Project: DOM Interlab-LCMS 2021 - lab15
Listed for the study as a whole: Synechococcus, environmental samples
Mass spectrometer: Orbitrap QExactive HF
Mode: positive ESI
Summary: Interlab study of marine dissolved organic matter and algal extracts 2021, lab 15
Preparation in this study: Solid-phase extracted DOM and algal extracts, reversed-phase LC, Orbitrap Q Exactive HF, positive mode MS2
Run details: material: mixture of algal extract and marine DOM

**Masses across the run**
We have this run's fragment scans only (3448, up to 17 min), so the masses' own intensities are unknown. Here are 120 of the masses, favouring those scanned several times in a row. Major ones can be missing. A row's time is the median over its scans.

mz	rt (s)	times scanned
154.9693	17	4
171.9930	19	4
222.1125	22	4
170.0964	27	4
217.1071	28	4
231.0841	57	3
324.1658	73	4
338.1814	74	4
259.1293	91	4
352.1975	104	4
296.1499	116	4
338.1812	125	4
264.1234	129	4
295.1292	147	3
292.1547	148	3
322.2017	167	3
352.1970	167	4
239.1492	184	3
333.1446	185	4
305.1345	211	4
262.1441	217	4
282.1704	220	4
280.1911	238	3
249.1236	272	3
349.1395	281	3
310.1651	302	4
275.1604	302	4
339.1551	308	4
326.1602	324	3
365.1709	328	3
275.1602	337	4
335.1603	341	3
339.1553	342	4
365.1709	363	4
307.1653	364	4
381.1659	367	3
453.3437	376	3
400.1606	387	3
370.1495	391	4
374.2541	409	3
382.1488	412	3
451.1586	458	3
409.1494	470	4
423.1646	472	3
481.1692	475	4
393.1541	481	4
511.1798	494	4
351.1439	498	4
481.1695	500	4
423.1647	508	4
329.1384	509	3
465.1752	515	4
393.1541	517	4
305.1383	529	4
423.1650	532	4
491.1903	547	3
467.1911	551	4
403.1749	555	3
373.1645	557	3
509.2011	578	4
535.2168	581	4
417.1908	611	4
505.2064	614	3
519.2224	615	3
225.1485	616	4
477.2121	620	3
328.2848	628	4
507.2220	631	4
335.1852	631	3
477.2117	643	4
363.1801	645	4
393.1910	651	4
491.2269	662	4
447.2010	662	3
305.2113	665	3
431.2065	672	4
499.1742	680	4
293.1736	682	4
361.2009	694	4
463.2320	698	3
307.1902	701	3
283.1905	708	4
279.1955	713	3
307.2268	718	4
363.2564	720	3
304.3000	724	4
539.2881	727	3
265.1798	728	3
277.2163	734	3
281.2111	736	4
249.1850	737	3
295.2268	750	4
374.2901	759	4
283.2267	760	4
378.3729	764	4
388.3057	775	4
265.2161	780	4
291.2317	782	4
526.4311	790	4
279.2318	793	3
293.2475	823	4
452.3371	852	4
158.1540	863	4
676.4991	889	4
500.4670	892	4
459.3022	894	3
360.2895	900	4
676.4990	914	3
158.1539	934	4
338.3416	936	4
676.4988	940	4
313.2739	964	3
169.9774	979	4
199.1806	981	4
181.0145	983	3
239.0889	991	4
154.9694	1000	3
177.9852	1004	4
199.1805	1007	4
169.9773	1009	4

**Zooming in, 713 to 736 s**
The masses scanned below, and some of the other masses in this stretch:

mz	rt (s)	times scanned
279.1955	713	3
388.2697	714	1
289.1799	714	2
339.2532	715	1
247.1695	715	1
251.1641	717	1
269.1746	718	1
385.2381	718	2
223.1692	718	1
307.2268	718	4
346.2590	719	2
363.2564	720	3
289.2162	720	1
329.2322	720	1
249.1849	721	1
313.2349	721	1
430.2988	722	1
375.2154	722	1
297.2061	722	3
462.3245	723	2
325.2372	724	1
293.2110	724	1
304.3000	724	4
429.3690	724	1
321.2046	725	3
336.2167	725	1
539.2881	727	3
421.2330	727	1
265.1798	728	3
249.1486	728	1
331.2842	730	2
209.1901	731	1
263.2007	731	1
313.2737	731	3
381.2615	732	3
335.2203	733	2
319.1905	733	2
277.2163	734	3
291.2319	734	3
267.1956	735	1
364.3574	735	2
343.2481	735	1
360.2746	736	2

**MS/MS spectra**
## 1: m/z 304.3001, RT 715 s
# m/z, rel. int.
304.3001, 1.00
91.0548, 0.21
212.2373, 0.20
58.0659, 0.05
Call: Benzododecinium, CCCCCCCCCCCC[N+](C)(C)Cc1ccccc1 or a close isomer (C21H38N, [M]+). Likely class: Benzene and substituted derivatives.
Assigned peaks: 58.0659 = C3H8N+; 91.0548 = C7H7+; 212.2373 = C14H30N+ loss of C7H8; 304.3001 = C21H38N+ (precursor)

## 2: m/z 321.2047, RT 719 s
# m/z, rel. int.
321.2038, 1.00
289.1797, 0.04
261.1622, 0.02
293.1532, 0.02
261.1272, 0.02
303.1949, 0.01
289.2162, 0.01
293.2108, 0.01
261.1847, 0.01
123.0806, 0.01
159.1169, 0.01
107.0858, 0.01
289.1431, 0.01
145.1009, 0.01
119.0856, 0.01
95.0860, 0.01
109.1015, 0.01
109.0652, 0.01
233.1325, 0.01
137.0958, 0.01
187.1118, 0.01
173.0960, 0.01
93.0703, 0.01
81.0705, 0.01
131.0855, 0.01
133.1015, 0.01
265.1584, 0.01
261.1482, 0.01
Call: Neutral losses: H2O to 303.1949, CO to 293.2108, CH4O to 289.1797, C2H4O2 to 261.1847. Low-mass fragments fit 159.1169 C12H15+, 145.1009 C11H13+, 133.1015 C10H13+, 131.0855 C10H11+, 123.0806 C8H11O+, 119.0856 C9H11+, 109.1015 C8H13+, 109.0652 C7H9O+, 107.0858 C8H11+, 95.0860 C7H11+, 93.0703 C7H9+, 81.0705 C6H9+. Formula: undetermined. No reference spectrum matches.

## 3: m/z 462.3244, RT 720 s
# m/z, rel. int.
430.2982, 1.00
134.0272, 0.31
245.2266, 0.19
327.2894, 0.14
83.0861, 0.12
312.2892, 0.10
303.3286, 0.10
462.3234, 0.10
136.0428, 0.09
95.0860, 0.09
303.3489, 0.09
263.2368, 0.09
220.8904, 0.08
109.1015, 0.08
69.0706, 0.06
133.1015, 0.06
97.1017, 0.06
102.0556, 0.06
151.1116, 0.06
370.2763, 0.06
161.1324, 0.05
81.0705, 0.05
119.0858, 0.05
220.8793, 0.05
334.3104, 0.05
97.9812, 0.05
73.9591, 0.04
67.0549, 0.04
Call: C24H48NO5S+; most likely C24H47NO5S as [M+H]+. No structure assigned.
Assigned peaks: 67.0549 = C5H7+; 69.0706 = C5H9+; 81.0705 = C6H9+; 83.0861 = C6H11+; 95.0860 = C7H11+; 97.1017 = C7H13+; 102.0556 = C4H8NO2+; 109.1015 = C8H13+; 119.0858 = C9H11+; 133.1015 = C10H13+; 134.0272 = C4H8NO2S+; 136.0428 = C4H10NO2S+; 151.1116 = C10H15O+; 161.1324 = C12H17+; 245.2266 = C18H29+; 263.2368 = C18H31O+; 312.2892 = C19H38NO2+; 327.2894 = C20H39O3+; 334.3104 = C22H40NO+; 430.2982 = C23H44NO4S+ loss of CH4O; 462.3234 = C24H48NO5S+ (precursor)

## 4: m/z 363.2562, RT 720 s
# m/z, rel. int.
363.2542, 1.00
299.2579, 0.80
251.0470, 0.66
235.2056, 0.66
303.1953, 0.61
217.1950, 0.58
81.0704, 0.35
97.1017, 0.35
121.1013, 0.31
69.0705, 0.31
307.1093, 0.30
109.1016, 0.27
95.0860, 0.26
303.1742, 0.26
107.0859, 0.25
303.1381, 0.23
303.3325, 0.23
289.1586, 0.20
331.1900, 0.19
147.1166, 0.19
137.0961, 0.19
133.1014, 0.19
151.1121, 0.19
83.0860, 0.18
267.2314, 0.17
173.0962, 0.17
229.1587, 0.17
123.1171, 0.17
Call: Low-mass fragments fit 151.1121 C10H15O+, 147.1166 C11H15+, 137.0961 C9H13O+, 133.1014 C10H13+, 123.1171 C9H15+, 121.1013 C9H13+, 109.1016 C8H13+, 107.0859 C8H11+, 97.1017 C7H13+, 95.0860 C7H11+, 83.0860 C6H11+, 81.0704 C6H9+, 69.0705 C5H9+. Formula: undetermined. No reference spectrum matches.

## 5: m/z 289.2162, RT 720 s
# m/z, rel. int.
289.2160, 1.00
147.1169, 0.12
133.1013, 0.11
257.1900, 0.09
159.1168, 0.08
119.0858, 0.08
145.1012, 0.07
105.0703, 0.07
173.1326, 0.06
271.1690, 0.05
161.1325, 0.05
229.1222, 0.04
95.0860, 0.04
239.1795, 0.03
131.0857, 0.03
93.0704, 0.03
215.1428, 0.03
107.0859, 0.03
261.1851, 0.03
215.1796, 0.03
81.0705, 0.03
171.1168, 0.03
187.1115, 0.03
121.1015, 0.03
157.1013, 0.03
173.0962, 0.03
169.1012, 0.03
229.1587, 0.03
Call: Composition C19H29O2+; not identified further.
Assigned peaks: 81.0705 = C6H9+; 93.0704 = C7H9+; 95.0860 = C7H11+; 105.0703 = C8H9+; 107.0859 = C8H11+; 119.0858 = C9H11+; 121.1015 = C9H13+; 131.0857 = C10H11+; 133.1013 = C10H13+; 145.1012 = C11H13+; 147.1169 = C11H15+; 157.1013 = C12H13+; 159.1168 = C12H15+; 161.1325 = C12H17+; 171.1168 = C13H15+; 173.0962 = C12H13O+; 173.1326 = C13H17+; 187.1115 = C13H15O+; 215.1428 = C15H19O+ loss of C4H10O; 215.1796 = C16H23+ loss of C3H6O2; 229.1587 = C16H21O+ loss of C3H8O; 239.1795 = C18H23+; 257.1900 = C18H25O+ loss of CH4O; 261.1851 = C17H25O2+ loss of C2H4; 289.2160 = C19H29O2+ (precursor)

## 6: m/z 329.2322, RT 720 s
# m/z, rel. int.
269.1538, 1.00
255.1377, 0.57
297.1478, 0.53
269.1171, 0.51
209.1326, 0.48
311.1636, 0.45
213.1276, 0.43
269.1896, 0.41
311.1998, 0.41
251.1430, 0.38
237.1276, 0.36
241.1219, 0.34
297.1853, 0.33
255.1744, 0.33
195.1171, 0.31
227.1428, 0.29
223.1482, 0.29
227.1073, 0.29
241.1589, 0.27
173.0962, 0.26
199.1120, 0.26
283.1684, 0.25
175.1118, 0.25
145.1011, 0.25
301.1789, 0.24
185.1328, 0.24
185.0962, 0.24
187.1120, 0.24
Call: Tentative composition C18H33O5+. This spectrum alone may not be enough to confirm it.

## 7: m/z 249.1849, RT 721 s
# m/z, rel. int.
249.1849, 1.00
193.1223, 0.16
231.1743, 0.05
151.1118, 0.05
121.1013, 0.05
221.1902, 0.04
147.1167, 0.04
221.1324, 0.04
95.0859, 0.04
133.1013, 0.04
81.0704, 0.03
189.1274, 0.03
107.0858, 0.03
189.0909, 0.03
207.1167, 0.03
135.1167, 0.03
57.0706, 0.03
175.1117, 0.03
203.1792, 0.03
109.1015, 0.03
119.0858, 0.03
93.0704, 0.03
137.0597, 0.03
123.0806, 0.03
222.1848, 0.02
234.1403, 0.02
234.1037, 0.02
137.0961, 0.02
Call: Composition C16H25O2+; not identified further.
Assigned peaks: 57.0706 = C4H9+; 81.0704 = C6H9+; 93.0704 = C7H9+; 95.0859 = C7H11+; 107.0858 = C8H11+; 109.1015 = C8H13+; 119.0858 = C9H11+; 121.1013 = C9H13+; 123.0806 = C8H11O+; 133.1013 = C10H13+; 135.1167 = C10H15+; 137.0597 = C8H9O2+; 137.0961 = C9H13O+; 147.1167 = C11H15+; 151.1118 = C10H15O+ loss of C6H10O; 175.1117 = C12H15O+ loss of C4H10O; 189.1274 = C13H17O+ loss of C3H8O; 193.1223 = C12H17O2+ loss of C4H8; 203.1792 = C15H23+ loss of CH2O2; 221.1902 = C15H25O+ loss of CO; 231.1743 = C16H23O+ loss of H2O; 249.1849 = C16H25O2+ (precursor)

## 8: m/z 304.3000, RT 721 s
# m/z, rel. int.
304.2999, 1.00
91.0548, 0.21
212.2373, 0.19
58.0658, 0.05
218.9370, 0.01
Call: Benzododecinium, CCCCCCCCCCCC[N+](C)(C)Cc1ccccc1 or a close isomer (C21H38N, [M]+).
Assigned peaks: 58.0658 = C3H8N+; 91.0548 = C7H7+; 212.2373 = C14H30N+ loss of C7H8; 304.2999 = C21H38N+ (precursor)

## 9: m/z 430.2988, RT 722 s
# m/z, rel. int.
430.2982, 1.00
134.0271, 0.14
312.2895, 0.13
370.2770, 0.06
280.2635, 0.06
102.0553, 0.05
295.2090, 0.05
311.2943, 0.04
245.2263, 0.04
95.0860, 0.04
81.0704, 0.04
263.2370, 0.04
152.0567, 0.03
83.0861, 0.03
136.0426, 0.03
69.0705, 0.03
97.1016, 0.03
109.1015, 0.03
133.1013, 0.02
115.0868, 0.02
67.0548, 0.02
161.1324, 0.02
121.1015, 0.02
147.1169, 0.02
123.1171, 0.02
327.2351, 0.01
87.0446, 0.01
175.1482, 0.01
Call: Tentative formulas, best first: C23H44NO4S+, score 0.75. Top candidate: [M+H]+ of C23H43NO4S. Assuming C23H44NO4S+: fragment formulas: 370.2770 C21H40NO2S+, 327.2351 C19H35O2S+, 312.2895 C19H38NO2+, 311.2943 C20H39O2+, 295.2090 C18H31OS+, 280.2635 C18H34NO+, 263.2370 C18H31O+, 245.2263 C18H29+, 175.1482 C13H19+, 161.1324 C12H17+, 147.1169 C11H15+, 136.0426 C4H10NO2S+, 134.0271 C4H8NO2S+, 133.1013 C10H13+, 123.1171 C9H15+, 121.1015 C9H13+, 109.1015 C8H13+, 102.0553 C4H8NO2+, 97.1016 C7H13+, 95.0860 C7H11+, 87.0446 C4H7O2+, 83.0861 C6H11+, 81.0704 C6H9+, 69.0705 C5H9+, 67.0548 C5H7+. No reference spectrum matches.

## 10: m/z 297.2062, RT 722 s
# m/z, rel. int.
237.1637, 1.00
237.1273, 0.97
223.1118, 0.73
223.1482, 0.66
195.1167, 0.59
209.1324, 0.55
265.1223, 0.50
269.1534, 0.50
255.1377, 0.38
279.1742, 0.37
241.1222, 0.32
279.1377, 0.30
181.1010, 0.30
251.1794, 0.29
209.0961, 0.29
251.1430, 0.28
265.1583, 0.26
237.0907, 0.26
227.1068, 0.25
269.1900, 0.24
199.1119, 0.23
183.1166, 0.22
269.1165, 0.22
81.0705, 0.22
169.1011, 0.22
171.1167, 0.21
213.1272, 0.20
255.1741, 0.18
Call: Tentative composition C17H29O4+. Another ion of the same compound would help confirm this.

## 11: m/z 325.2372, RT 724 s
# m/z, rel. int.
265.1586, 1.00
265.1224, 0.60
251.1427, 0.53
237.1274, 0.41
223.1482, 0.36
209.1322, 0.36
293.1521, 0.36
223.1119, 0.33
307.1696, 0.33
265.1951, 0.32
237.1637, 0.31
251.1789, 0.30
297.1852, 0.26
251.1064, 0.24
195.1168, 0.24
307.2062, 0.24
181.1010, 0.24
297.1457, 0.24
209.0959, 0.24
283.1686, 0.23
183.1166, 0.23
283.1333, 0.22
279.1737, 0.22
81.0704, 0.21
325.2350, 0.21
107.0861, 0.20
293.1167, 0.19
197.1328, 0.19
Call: Composition C19H33O4+; not identified further. Another ion of the same compound would help confirm this.

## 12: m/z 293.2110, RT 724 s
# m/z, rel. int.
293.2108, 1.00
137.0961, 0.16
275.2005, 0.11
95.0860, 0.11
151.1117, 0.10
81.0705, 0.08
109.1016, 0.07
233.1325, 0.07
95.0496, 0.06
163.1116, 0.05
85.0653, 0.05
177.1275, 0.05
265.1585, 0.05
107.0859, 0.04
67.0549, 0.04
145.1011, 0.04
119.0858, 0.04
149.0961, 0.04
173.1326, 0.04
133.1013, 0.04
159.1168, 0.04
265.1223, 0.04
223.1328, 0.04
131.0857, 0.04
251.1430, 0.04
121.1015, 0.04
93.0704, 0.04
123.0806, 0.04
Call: Composition C18H29O3+; not identified further.
Assigned peaks: 67.0549 = C5H7+; 81.0705 = C6H9+; 85.0653 = C5H9O+; 93.0704 = C7H9+; 95.0496 = C6H7O+; 95.0860 = C7H11+; 107.0859 = C8H11+; 109.1016 = C8H13+; 119.0858 = C9H11+; 121.1015 = C9H13+; 123.0806 = C8H11O+; 131.0857 = C10H11+; 133.1013 = C10H13+; 137.0961 = C9H13O+; 145.1011 = C11H13+; 149.0961 = C10H13O+; 151.1117 = C10H15O+; 159.1168 = C12H15+; 163.1116 = C11H15O+; 173.1326 = C13H17+; 177.1275 = C12H17O+; 223.1328 = C13H19O3+ loss of C5H10; 275.2005 = C18H27O2+ loss of H2O; 293.2108 = C18H29O3+ (precursor)

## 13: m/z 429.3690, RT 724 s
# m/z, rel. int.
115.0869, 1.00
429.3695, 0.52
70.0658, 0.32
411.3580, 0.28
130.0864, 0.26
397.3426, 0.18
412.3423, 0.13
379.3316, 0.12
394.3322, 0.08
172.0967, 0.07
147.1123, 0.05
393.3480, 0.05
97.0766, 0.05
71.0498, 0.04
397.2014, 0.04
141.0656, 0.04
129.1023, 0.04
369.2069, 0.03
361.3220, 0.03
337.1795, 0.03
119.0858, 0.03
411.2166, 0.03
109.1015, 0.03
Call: Formula C24H48N2O4 ([M+H]+), rings plus double bonds: 2. No structure assigned.
Assigned peaks: 70.0658 = C4H8N+; 71.0498 = C4H7O+; 97.0766 = C5H9N2+; 115.0869 = C5H11N2O+; 129.1023 = C6H13N2O+; 130.0864 = C6H12NO2+; 141.0656 = C6H9N2O2+; 147.1123 = C6H15N2O2+; 172.0967 = C8H14NO3+; 379.3316 = C23H43N2O2+; 393.3480 = C24H45N2O2+ loss of 2 H2O; 394.3322 = C24H44NO3+ loss of H2O + NH3; 397.3426 = C23H45N2O3+ loss of CH4O; 411.3580 = C24H47N2O3+ loss of H2O; 412.3423 = C24H46NO4+ loss of NH3; 429.3695 = C24H49N2O4+ (precursor)

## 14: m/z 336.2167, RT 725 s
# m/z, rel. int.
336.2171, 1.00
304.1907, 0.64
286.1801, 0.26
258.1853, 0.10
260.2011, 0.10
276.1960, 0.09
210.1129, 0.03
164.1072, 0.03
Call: Composition C19H30NO4+; not identified further.
Assigned peaks: 164.1072 = C10H14NO+; 210.1129 = C11H16NO3+; 258.1853 = C17H24NO+ loss of C2H6O3; 260.2011 = C17H26NO+ loss of C2H4O3; 276.1960 = C17H26NO2+ loss of C2H4O2; 286.1801 = C18H24NO2+; 304.1907 = C18H26NO3+ loss of CH4O; 336.2171 = C19H30NO4+ (precursor)

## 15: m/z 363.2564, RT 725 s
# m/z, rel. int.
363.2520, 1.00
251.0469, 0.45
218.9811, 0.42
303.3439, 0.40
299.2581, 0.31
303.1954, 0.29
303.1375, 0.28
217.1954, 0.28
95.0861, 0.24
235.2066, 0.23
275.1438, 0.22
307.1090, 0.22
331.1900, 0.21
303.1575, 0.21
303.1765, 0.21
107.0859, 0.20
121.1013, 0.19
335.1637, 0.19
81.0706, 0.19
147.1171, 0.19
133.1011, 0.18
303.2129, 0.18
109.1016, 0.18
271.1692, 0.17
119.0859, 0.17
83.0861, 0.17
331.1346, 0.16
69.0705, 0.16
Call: Low-mass fragments fit 147.1171 C11H15+, 133.1011 C10H13+, 121.1013 C9H13+, 119.0859 C9H11+, 109.1016 C8H13+, 107.0859 C8H11+, 95.0861 C7H11+, 83.0861 C6H11+, 81.0706 C6H9+, 69.0705 C5H9+. Formula: undetermined. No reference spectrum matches.

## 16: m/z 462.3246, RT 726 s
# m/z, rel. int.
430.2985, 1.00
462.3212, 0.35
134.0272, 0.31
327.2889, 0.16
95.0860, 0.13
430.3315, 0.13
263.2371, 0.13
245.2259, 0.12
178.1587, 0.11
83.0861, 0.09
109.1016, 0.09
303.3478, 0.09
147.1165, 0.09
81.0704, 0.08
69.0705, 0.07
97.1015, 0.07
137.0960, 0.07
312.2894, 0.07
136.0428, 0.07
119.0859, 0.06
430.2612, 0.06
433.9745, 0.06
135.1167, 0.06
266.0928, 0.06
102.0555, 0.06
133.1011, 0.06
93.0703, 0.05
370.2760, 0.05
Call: C24H48NO5S+; most likely C24H47NO5S as [M+H]+. No structure assigned.
Assigned peaks: 69.0705 = C5H9+; 81.0704 = C6H9+; 83.0861 = C6H11+; 93.0703 = C7H9+; 95.0860 = C7H11+; 97.1015 = C7H13+; 102.0555 = C4H8NO2+; 109.1016 = C8H13+; 119.0859 = C9H11+; 133.1011 = C10H13+; 134.0272 = C4H8NO2S+; 135.1167 = C10H15+; 136.0428 = C4H10NO2S+; 137.0960 = C9H13O+; 147.1165 = C11H15+; 178.1587 = C12H20N+; 245.2259 = C18H29+; 263.2371 = C18H31O+; 312.2894 = C19H38NO2+; 327.2889 = C20H39O3+; 430.2985 = C23H44NO4S+ loss of CH4O; 462.3212 = C24H48NO5S+ (precursor)

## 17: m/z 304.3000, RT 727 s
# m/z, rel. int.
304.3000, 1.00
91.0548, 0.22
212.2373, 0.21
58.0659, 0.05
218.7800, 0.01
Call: Benzododecinium, CCCCCCCCCCCC[N+](C)(C)Cc1ccccc1 or a close isomer (C21H38N, [M]+).
Assigned peaks: 58.0659 = C3H8N+; 91.0548 = C7H7+; 212.2373 = C14H30N+ loss of C7H8; 304.3000 = C21H38N+ (precursor)

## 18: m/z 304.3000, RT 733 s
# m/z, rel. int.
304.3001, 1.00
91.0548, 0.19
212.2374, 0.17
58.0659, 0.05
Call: Benzododecinium, CCCCCCCCCCCC[N+](C)(C)Cc1ccccc1 or a close isomer (C21H38N, [M]+).
Assigned peaks: 58.0659 = C3H8N+; 91.0548 = C7H7+; 212.2374 = C14H30N+ loss of C7H8; 304.3001 = C21H38N+ (precursor)

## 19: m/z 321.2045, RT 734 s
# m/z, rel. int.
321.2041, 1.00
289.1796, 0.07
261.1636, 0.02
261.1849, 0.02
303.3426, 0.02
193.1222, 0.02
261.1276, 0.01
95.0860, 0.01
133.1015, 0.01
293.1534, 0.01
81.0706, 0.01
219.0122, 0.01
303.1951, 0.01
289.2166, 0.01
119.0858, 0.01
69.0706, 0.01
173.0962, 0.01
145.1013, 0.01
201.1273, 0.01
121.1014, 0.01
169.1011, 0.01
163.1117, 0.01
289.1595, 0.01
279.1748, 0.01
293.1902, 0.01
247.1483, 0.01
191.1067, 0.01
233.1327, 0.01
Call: Neutral losses: H2O to 303.1951, CH4O to 289.1796, C2H4O2 to 261.1849. Low-mass fragments fit 145.1013 C11H13+, 133.1015 C10H13+, 121.1014 C9H13+, 119.0858 C9H11+, 95.0860 C7H11+, 81.0706 C6H9+, 69.0706 C5H9+. Formula: undetermined. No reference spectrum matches.

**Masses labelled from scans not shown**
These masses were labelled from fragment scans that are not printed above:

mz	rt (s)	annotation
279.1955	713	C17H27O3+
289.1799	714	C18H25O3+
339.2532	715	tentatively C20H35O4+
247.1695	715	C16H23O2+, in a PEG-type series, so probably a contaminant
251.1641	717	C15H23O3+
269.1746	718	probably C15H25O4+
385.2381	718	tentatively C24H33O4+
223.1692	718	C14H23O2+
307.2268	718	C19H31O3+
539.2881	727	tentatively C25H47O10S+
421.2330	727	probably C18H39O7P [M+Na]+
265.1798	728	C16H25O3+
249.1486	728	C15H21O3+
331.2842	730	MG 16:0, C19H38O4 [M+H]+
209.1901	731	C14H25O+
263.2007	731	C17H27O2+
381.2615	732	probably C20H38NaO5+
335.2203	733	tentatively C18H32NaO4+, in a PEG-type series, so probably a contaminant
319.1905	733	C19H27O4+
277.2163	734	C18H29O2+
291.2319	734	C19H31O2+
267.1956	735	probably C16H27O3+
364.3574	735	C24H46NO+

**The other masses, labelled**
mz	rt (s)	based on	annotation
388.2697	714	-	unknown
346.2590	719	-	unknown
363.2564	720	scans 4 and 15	unknown
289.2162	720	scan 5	C19H29O2+
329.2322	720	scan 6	tentatively C18H33O5+
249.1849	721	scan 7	C16H25O2+
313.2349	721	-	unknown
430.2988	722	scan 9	unknown
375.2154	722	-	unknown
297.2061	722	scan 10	tentatively C17H29O4+
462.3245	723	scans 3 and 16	probably C24H47NO5S [M+H]+
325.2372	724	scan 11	probably C19H33O4+
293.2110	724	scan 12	C18H29O3+
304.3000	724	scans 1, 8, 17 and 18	Benzododecinium or an isomer, C21H38N [M]+, usually a lab contaminant
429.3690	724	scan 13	probably C24H48N2O4 [M+H]+
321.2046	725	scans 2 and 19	unknown
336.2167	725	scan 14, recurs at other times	C19H30NO4+ (perhaps background, or a peak's tail)
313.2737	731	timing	probably [M+H-H2O]+ of the molecule that gives 331.2842 (MG 16:0)
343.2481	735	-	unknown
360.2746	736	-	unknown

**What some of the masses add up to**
- At 730 s, 2 masses probably come from one molecule, MG 16:0 (C19H38O4): 331.2842 [M+H]+ and 313.2737 [M+H-H2O]+.